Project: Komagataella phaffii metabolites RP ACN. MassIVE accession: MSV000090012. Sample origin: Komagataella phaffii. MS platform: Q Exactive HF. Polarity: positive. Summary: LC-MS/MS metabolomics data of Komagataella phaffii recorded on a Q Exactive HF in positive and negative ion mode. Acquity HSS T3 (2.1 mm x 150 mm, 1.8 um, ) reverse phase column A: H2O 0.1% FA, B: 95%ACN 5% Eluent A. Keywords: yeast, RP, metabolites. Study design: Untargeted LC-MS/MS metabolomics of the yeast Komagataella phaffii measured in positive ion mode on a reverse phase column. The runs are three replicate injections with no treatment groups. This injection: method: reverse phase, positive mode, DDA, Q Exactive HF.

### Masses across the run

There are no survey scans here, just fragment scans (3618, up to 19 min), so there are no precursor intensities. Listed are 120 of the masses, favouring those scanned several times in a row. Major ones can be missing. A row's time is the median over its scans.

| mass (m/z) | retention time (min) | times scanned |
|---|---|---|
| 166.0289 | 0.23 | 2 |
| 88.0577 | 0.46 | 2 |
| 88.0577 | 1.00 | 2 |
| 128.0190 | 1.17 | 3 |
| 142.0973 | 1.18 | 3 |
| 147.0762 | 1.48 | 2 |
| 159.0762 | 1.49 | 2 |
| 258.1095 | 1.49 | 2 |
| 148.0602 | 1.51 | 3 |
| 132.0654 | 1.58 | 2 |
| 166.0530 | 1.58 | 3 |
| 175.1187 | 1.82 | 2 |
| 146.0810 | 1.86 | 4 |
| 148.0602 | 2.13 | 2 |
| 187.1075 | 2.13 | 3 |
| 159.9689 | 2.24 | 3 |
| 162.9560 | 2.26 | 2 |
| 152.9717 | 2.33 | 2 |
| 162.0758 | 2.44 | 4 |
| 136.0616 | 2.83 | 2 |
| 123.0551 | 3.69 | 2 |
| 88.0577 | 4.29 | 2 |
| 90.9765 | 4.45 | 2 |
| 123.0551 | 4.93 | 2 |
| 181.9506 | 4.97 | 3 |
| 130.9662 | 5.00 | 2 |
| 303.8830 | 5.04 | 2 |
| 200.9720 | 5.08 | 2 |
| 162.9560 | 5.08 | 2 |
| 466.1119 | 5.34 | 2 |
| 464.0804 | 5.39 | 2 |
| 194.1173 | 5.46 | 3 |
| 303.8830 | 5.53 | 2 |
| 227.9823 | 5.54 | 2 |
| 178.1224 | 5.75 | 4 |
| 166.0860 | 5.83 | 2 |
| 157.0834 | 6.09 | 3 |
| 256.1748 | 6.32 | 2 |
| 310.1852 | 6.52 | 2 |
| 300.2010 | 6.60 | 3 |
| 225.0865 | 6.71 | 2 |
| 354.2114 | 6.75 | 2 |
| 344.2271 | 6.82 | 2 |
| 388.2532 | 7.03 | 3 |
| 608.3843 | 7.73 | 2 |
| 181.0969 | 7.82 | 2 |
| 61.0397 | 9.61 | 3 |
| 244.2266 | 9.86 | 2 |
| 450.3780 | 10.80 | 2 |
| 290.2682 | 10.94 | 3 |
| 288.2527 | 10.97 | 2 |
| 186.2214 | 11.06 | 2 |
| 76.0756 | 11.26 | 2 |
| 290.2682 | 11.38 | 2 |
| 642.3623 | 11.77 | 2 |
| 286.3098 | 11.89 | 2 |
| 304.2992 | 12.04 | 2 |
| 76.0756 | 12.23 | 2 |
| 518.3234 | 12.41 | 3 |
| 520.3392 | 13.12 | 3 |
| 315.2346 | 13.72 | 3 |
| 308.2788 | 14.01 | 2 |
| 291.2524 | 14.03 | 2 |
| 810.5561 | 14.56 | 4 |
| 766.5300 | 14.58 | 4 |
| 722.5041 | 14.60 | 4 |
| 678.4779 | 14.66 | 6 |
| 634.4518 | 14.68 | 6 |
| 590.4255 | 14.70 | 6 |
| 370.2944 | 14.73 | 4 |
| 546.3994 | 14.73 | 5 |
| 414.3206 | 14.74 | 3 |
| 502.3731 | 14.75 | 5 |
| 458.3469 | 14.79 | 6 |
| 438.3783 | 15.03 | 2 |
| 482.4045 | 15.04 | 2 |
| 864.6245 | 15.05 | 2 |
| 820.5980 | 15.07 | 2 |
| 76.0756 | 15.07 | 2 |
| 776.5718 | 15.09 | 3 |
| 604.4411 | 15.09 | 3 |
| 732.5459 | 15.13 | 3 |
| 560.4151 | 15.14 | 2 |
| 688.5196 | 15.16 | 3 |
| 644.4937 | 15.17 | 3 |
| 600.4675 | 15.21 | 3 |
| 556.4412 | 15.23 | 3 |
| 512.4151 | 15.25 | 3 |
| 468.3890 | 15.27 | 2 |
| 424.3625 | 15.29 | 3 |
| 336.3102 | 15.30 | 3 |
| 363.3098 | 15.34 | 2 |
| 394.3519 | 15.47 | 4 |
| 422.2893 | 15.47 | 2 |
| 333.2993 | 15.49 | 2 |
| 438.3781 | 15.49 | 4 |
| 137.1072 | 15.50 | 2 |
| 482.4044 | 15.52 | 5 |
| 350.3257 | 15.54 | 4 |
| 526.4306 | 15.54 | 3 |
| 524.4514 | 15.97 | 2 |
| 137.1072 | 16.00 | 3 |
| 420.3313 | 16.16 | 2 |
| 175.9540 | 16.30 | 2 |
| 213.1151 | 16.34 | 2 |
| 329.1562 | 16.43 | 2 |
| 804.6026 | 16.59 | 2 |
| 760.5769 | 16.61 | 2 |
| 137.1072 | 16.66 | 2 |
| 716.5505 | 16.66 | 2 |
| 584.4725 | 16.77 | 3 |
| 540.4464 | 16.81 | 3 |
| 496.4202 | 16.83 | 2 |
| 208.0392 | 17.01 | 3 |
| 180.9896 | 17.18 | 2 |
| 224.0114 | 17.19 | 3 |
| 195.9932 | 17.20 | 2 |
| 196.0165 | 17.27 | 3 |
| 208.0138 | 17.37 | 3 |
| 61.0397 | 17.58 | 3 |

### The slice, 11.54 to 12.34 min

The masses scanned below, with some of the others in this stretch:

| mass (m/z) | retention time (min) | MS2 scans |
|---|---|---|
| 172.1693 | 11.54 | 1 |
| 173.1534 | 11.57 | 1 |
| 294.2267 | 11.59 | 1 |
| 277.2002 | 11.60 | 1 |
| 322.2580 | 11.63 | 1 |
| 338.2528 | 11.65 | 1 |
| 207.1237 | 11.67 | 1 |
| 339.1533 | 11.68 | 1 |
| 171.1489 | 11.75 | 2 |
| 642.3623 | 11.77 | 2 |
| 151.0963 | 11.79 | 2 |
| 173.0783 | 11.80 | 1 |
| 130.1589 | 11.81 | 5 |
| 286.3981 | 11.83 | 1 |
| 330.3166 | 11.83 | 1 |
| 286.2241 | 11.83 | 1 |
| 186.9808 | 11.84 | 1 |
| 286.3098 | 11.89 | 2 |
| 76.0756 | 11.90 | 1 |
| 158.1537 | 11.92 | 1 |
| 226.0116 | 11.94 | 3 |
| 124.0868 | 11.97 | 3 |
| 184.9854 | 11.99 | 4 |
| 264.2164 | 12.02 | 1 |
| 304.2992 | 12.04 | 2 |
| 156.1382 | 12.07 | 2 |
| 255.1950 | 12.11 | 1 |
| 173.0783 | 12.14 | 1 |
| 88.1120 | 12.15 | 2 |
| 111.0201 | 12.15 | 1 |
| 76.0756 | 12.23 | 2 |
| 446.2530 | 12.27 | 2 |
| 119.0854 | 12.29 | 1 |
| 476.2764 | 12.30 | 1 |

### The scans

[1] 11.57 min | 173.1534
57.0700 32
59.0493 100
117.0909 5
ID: Composition C10H21O2+; not identified further.
Peaks:
m/z 57.0700 C4H9+ (loss of C6H12O2)
m/z 59.0493 C3H7O+ (loss of C7H14O)
m/z 117.0909 C6H13O2+ (loss of C4H8)

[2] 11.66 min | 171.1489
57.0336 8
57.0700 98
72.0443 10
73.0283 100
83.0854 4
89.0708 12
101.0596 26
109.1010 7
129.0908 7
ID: Composition C9H19N2O+; not identified further.

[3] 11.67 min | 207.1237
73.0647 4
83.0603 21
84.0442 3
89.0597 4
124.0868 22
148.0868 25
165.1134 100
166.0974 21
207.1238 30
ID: Likely formula C10H14N4O ([M+H]+, ion C10H15N4O+).
Peaks:
m/z 83.0603 C4H7N2+ (loss of C6H8N2O)
m/z 124.0868 C6H10N3+ (loss of C4H5NO)
m/z 148.0868 C8H10N3+ (loss of C2H5NO)
m/z 165.1134 C8H13N4+ (loss of C2H2O)
m/z 166.0974 C8H12N3O+ (loss of C2H3N)
m/z 207.1238 C10H15N4O+ precursor

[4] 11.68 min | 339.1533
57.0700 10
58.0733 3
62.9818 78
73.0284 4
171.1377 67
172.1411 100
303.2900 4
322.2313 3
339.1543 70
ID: Fragments with one fitting formula: 171.1377 C10H19O2+, 57.0700 C4H9+.

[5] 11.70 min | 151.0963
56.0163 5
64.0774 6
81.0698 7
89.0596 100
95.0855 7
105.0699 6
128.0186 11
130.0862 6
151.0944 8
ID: [M+H]+ of C6H14O4; a weak lead is Triethylene glycol, OCCOCCOCCO or something close to it. Likely class: Organooxygen compounds.
Candidates for C6H14O4 [M+H]+, with the chance of each:
Triethylene glycol, OCCOCCOCCO, p=44%
other, p=56%
Peaks:
m/z 89.0596 C4H9O2+ (loss of C2H6O2)

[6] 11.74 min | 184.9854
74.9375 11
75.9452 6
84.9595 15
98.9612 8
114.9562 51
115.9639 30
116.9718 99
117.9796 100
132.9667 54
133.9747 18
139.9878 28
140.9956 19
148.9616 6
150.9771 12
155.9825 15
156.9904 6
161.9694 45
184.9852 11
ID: Reads as inorganic or metal-containing ion.

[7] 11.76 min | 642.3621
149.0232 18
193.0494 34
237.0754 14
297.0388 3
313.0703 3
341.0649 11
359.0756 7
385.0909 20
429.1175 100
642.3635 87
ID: Tentative formulas, best first: C36H52NO9+ 0.73. If C36H52NO9+: fragments: 429.1175 C22H21O9+, 385.0909 C20H17O8+, 359.0756 C18H15O8+, 341.0649 C18H13O7+, 237.0754 C12H13O5+, 193.0494 C10H9O4+, 149.0232 C8H5O3+.

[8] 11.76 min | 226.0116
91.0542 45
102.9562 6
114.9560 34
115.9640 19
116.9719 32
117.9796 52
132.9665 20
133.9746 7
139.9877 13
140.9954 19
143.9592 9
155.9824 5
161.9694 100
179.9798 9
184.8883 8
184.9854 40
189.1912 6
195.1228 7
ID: Reads as inorganic or metal-containing ion.

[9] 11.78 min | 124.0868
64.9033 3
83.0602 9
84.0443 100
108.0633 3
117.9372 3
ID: Tentative composition C6H10N3+. This scan alone may not settle the call. Some main peaks are unassigned, so the spectrum may be mixed.

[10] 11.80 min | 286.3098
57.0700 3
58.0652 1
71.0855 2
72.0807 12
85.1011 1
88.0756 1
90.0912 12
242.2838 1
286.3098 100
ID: Likely formula C18H40NO ([M]+, ion C18H40NO+). Likely class: Organonitrogen compounds.
Candidates for C18H40NO [M]+, with the chance of each:
2-hydroxyethyl-dimethyl-tetradecylazanium, CCCCCCCCCCCCCC[N+](C)(C)CCO, p=48%
other, p=52%
Peaks:
m/z 57.0700 C4H9+
m/z 58.0652 C3H8N+
m/z 71.0855 C5H11+
m/z 72.0807 C4H10N+
m/z 85.1011 C6H13+
m/z 88.0756 C4H10NO+ (loss of C14H30)
m/z 90.0912 C4H12NO+ (loss of C14H28)
m/z 242.2838 C16H36N+ (loss of C2H4O)
m/z 286.3098 C18H40NO+ precursor

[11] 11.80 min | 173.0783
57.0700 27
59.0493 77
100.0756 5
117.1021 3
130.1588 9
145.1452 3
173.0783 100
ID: Tentative composition C6H14NaO4+.
Candidates for C6H14O4 [M+Na]+, with the chance of each:
Triethylene glycol, OCCOCCOCCO, p=35%
other, p=65%
Peaks:
m/z 57.0700 C4H9+ (loss of C2H5NaO4)
m/z 59.0493 C3H7O+ (loss of C3H7NaO3)
m/z 173.0783 C6H14NaO4+ precursor

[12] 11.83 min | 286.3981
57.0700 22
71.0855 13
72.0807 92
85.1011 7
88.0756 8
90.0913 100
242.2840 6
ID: Fragments with one fitting formula: 85.1011 C6H13+, 72.0807 C4H10N+, 71.0855 C5H11+, 57.0700 C4H9+.

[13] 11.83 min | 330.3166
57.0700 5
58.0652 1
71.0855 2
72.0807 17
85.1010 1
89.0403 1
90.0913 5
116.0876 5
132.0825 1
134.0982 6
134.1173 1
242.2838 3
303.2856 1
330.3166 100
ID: Fragments with one fitting formula: 90.0913 C4H12NO+, 85.1010 C6H13+, 72.0807 C4H10N+, 71.0855 C5H11+, 58.0652 C3H8N+, 57.0700 C4H9+.

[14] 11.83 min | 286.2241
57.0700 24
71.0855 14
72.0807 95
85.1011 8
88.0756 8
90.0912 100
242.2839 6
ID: Fragments with one fitting formula: 85.1011 C6H13+, 72.0807 C4H10N+, 71.0855 C5H11+, 57.0700 C4H9+.

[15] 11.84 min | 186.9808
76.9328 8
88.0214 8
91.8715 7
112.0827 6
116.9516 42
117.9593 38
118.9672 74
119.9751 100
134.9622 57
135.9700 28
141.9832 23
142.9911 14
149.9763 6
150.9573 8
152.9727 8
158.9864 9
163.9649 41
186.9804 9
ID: Reads as inorganic or metal-containing ion.

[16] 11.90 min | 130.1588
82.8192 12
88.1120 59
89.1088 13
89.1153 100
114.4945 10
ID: Composition C8H20N+; not identified further. Some main peaks are unassigned, so the spectrum may be mixed.

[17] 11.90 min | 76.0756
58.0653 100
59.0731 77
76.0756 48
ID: [M+H]+ of C3H9NO; a weak lead is Trimethylamine N-oxide, C[N+](C)(C)[O-] or something close to it. Likely class: Organonitrogen compounds.
Candidates for C3H9NO [M+H]+, with the chance of each:
Trimethylamine N-oxide, C[N+](C)(C)[O-], p=48%
N-methylethanamine oxide, CC[NH+](C)[O-], p=6%
1-Amino-2-propanol, CC(O)CN, p=5%
other, p=41%
Peaks:
m/z 58.0653 C3H8N+ (loss of H2O)
m/z 76.0756 C3H10NO+ precursor

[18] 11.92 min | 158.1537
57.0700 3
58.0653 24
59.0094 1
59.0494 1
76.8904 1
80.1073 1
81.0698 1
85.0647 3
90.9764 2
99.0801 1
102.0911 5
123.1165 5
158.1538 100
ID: [M+H]+ of C9H19NO; a weak lead is 2,2,6,6-Tetramethyl-4-piperidinol, CC1(C)CC(O)CC(C)(C)N1 or something close to it.
Candidates for C9H19NO [M+H]+, with the chance of each:
2,2,6,6-Tetramethyl-4-piperidinol, CC1(C)CC(O)CC(C)(C)N1, p=45%
other, p=55%
Peaks:
m/z 57.0700 C4H9+ (loss of C5H11NO)
m/z 58.0653 C3H8N+ (loss of C6H12O)
m/z 81.0698 C6H9+
m/z 85.0647 C5H9O+ (loss of C4H11N)
m/z 99.0801 C6H11O+ (loss of C3H9N)
m/z 102.0911 C5H12NO+ (loss of C4H8)
m/z 123.1165 C9H15+ (loss of H2O + NH3)
m/z 158.1538 C9H20NO+ precursor

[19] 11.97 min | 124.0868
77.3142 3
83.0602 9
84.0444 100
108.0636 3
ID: Likely formula C6H9N3 ([M+H]+, ion C6H10N3+). Some main peaks are unassigned, so the spectrum may be mixed.

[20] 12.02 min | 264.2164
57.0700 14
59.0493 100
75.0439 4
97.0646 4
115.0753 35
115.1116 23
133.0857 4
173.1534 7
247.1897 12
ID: Likely formula C13H26O4 ([M+NH4]+, ion C13H30NO4+).
Peaks:
m/z 57.0700 C4H9+
m/z 59.0493 C3H7O+
m/z 115.0753 C6H11O2+
m/z 115.1116 C7H15O+ (loss of C6H15NO3)
m/z 133.0857 C6H13O3+ (loss of C7H17NO)
m/z 173.1534 C10H21O2+ (loss of C3H9NO2)
m/z 247.1897 C13H27O4+ (loss of NH3)

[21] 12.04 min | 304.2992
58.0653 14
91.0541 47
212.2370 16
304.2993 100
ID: [M]+ of C21H38N: Benzododecinium, CCCCCCCCCCCC[N+](C)(C)Cc1ccccc1, or an isomer much like it. Likely class: Benzene and substituted derivatives.
Peaks:
m/z 58.0653 C3H8N+
m/z 91.0541 C7H7+
m/z 212.2370 C14H30N+ (loss of C7H8)
m/z 304.2993 C21H38N+ precursor

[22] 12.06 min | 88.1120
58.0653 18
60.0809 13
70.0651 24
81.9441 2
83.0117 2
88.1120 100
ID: Likely formula C5H13N ([M+H]+, ion C5H14N+). Likely class: Organonitrogen compounds.
Candidates for C5H13N [M+H]+, with the chance of each:
N-ethylpropan-1-amine, CCCNCC, p=12%
N-ethylpropan-2-amine, CCNC(C)C, p=9%
Isoamylamine, CC(C)CCN, p=6%
Pentylamine, CCCCCN, p=5%
N,N-dimethylpropan-1-amine, CCCN(C)C, p=4%
other, p=64%
Peaks:
m/z 58.0653 C3H8N+ (loss of C2H6)
m/z 60.0809 C3H10N+ (loss of C2H4)
m/z 88.1120 C5H14N+ precursor

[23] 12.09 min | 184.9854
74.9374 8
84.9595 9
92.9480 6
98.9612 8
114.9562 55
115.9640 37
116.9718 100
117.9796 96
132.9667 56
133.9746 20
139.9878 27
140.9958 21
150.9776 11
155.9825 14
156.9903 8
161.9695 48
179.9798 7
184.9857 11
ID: Reads as inorganic or metal-containing ion.

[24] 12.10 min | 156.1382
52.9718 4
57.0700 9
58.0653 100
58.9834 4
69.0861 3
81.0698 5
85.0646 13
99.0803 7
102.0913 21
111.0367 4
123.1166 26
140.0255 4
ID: [M+H]+ of C9H17NO; best candidate, uncertain: Triacetonamine, CC1(C)CC(=O)CC(C)(C)N1.
Candidates for C9H17NO [M+H]+, with the chance of each:
Triacetonamine, CC1(C)CC(=O)CC(C)(C)N1, p=65%
other, p=35%
Peaks:
m/z 57.0700 C4H9+ (loss of C5H9NO)
m/z 58.0653 C3H8N+ (loss of C6H10O)
m/z 81.0698 C6H9+ (loss of C3H9NO)
m/z 85.0646 C5H9O+ (loss of C4H9N)
m/z 99.0803 C6H11O+ (loss of C3H7N)
m/z 102.0913 C5H12NO+ (loss of C4H6)

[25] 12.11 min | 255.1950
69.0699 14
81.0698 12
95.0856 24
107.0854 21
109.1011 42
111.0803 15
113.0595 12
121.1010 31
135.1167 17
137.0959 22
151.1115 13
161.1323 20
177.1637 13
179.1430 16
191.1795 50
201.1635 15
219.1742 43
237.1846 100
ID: Composition C15H27O3+; not identified further.
Peaks:
m/z 69.0699 C5H9+ (loss of C10H18O3)
m/z 81.0698 C6H9+ (loss of C9H18O3)
m/z 95.0856 C7H11+ (loss of C8H16O3)
m/z 107.0854 C8H11+ (loss of C7H16O3)
m/z 109.1011 C8H13+ (loss of C7H14O3)
m/z 111.0803 C7H11O+ (loss of C8H16O2)
m/z 113.0595 C6H9O2+ (loss of C9H18O)
m/z 121.1010 C9H13+ (loss of C6H14O3)
m/z 135.1167 C10H15+ (loss of C5H12O3)
m/z 137.0959 C9H13O+ (loss of C6H14O2)
m/z 151.1115 C10H15O+ (loss of C5H12O2)
m/z 161.1323 C12H17+
m/z 177.1637 C13H21+ (loss of C2H6O3)
m/z 179.1430 C12H19O+ (loss of C3H8O2)
m/z 191.1795 C14H23+ (loss of CH2O2 + H2O)
m/z 201.1635 C15H21+ (loss of 3 H2O)
m/z 219.1742 C15H23O+ (loss of 2 H2O)
m/z 237.1846 C15H25O2+ (loss of H2O)

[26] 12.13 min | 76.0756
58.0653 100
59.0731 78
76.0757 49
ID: [M+H]+ of C3H9NO; a weak lead is Trimethylamine N-oxide, C[N+](C)(C)[O-] or something close to it. Likely class: Organonitrogen compounds.
Candidates for C3H9NO [M+H]+, with the chance of each:
Trimethylamine N-oxide, C[N+](C)(C)[O-], p=48%
N-methylethanamine oxide, CC[NH+](C)[O-], p=5%
1-Amino-2-propanol, CC(O)CN, p=5%
other, p=42%
Peaks:
m/z 58.0653 C3H8N+ (loss of H2O)
m/z 76.0757 C3H10NO+ precursor

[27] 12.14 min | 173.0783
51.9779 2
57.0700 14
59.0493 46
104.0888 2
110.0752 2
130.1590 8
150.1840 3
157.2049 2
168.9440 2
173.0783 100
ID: Tentative composition C6H14NaO4+.
Candidates for C6H14O4 [M+Na]+, with the chance of each:
Triethylene glycol, OCCOCCOCCO, p=35%
other, p=65%
Peaks:
m/z 57.0700 C4H9+ (loss of C2H5NaO4)
m/z 59.0493 C3H7O+ (loss of C3H7NaO3)
m/z 173.0783 C6H14NaO4+ precursor

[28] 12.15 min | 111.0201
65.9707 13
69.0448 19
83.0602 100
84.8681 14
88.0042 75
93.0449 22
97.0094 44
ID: Unknown.

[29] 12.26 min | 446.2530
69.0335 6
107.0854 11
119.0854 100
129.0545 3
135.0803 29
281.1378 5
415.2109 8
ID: Composition C25H36NO6+; not identified further.
Peaks:
m/z 69.0335 C4H5O+
m/z 107.0854 C8H11+
m/z 119.0854 C9H11+
m/z 135.0803 C9H11O+
m/z 281.1378 C15H21O5+ (loss of C10H15NO)
m/z 415.2109 C24H31O6+ (loss of CH5N)

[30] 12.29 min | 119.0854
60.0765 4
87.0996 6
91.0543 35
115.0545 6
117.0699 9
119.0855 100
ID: Composition C9H11+; not identified further.
Peaks:
m/z 91.0543 C7H7+ (loss of C2H4)
m/z 119.0855 C9H11+ precursor

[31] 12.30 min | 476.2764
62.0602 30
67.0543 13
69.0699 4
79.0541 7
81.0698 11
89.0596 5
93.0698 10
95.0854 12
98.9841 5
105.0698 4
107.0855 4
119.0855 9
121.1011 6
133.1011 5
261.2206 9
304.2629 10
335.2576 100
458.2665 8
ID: lysophosphatidylethanolamine; LPE 18:3; C23H42NO7P; [M+H]+. The chain is known only by its carbons and double bonds.
Peaks:
m/z 62.0602 C2H8NO+
m/z 67.0543 C5H7+
m/z 69.0699 C5H9+
m/z 79.0541 C6H7+
m/z 81.0698 C6H9+
m/z 89.0596 C4H9O2+
m/z 93.0698 C7H9+
m/z 95.0854 C7H11+
m/z 98.9841 H4O4P+
m/z 105.0698 C8H9+
m/z 107.0855 C8H11+
m/z 119.0855 C9H11+
m/z 121.1011 C9H13+
m/z 133.1011 C10H13+
m/z 261.2206 C18H29O+
m/z 304.2629 C20H34NO+ (loss of C3H9O6P)
m/z 335.2576 C21H35O3+ (loss of C2H8NO4P)
m/z 458.2665 C23H41NO6P+ (loss of H2O)

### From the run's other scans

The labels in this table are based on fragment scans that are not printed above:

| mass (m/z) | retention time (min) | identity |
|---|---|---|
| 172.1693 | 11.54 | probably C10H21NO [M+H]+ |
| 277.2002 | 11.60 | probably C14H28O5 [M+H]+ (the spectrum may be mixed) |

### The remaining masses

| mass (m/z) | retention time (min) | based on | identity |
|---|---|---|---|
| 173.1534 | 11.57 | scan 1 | C10H21O2+ |
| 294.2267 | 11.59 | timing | probably [M+NH4]+ of the molecule that gives 277.2002 (C14H28O5) |
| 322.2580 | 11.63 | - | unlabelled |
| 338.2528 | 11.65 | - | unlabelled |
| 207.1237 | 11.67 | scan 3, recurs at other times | probably C10H14N4O [M+H]+ (perhaps background, or a peak's tail) |
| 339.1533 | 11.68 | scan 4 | unlabelled |
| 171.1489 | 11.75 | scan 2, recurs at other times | probably C9H19N2O+ (perhaps background, or a peak's tail) |
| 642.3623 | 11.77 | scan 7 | unlabelled |
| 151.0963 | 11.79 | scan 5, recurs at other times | tentatively Triethylene glycol or an isomer, C6H14O4 [M+H]+, usually a lab contaminant (perhaps background, or a peak's tail) |
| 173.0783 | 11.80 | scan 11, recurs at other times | tentatively C6H14NaO4+ (perhaps background, or a peak's tail) |
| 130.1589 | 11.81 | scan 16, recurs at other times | probably C8H20N+ (the spectrum may be mixed) (perhaps background, or a peak's tail) |
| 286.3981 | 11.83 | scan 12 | unlabelled |
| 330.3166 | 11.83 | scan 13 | unlabelled |
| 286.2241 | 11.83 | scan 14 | unlabelled |
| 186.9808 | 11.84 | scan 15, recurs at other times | probably an inorganic or metal-containing ion (perhaps background, or a peak's tail) |
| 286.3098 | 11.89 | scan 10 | probably C18H40NO [M]+ |
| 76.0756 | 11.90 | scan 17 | tentatively Trimethylamine N-oxide or an isomer, C3H9NO [M+H]+ |
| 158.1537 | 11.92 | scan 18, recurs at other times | tentatively 2,2,6,6-Tetramethyl-4-piperidinol or an isomer, C9H19NO [M+H]+, usually a lab contaminant (perhaps background, or a peak's tail) |
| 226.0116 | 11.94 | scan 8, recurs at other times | probably an inorganic or metal-containing ion (perhaps background, or a peak's tail) |
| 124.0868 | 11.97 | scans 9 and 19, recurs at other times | probably C6H9N3 [M+H]+ (the spectrum may be mixed) (perhaps background, or a peak's tail) |
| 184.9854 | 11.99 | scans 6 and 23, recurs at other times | probably an inorganic or metal-containing ion (perhaps background, or a peak's tail) |
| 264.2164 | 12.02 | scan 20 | probably C13H26O4 [M+NH4]+ |
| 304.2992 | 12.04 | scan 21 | Benzododecinium or an isomer, C21H38N [M]+, usually a lab contaminant |
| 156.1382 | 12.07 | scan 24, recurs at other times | tentatively Triacetonamine, C9H17NO [M+H]+, usually a lab contaminant (perhaps background, or a peak's tail) |
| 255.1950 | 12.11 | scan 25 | C15H27O3+ |
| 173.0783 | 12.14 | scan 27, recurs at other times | tentatively C6H14NaO4+ (perhaps background, or a peak's tail) |
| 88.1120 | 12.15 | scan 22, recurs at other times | probably C5H13N [M+H]+ (perhaps background, or a peak's tail) |
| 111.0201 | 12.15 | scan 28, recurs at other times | unlabelled (perhaps background, or a peak's tail) |
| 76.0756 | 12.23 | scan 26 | tentatively Trimethylamine N-oxide or an isomer, C3H9NO [M+H]+ |
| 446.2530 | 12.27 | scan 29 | C25H36NO6+ |
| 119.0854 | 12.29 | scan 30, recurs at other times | C9H11+ (perhaps background, or a peak's tail) |
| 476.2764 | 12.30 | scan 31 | LPE 18:3, C23H42NO7P [M+H]+ |

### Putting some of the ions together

- At 11.60 min, 2 masses probably come from one molecule, C14H28O5: 277.2002 [M+H]+ and 294.2267 [M+NH4]+.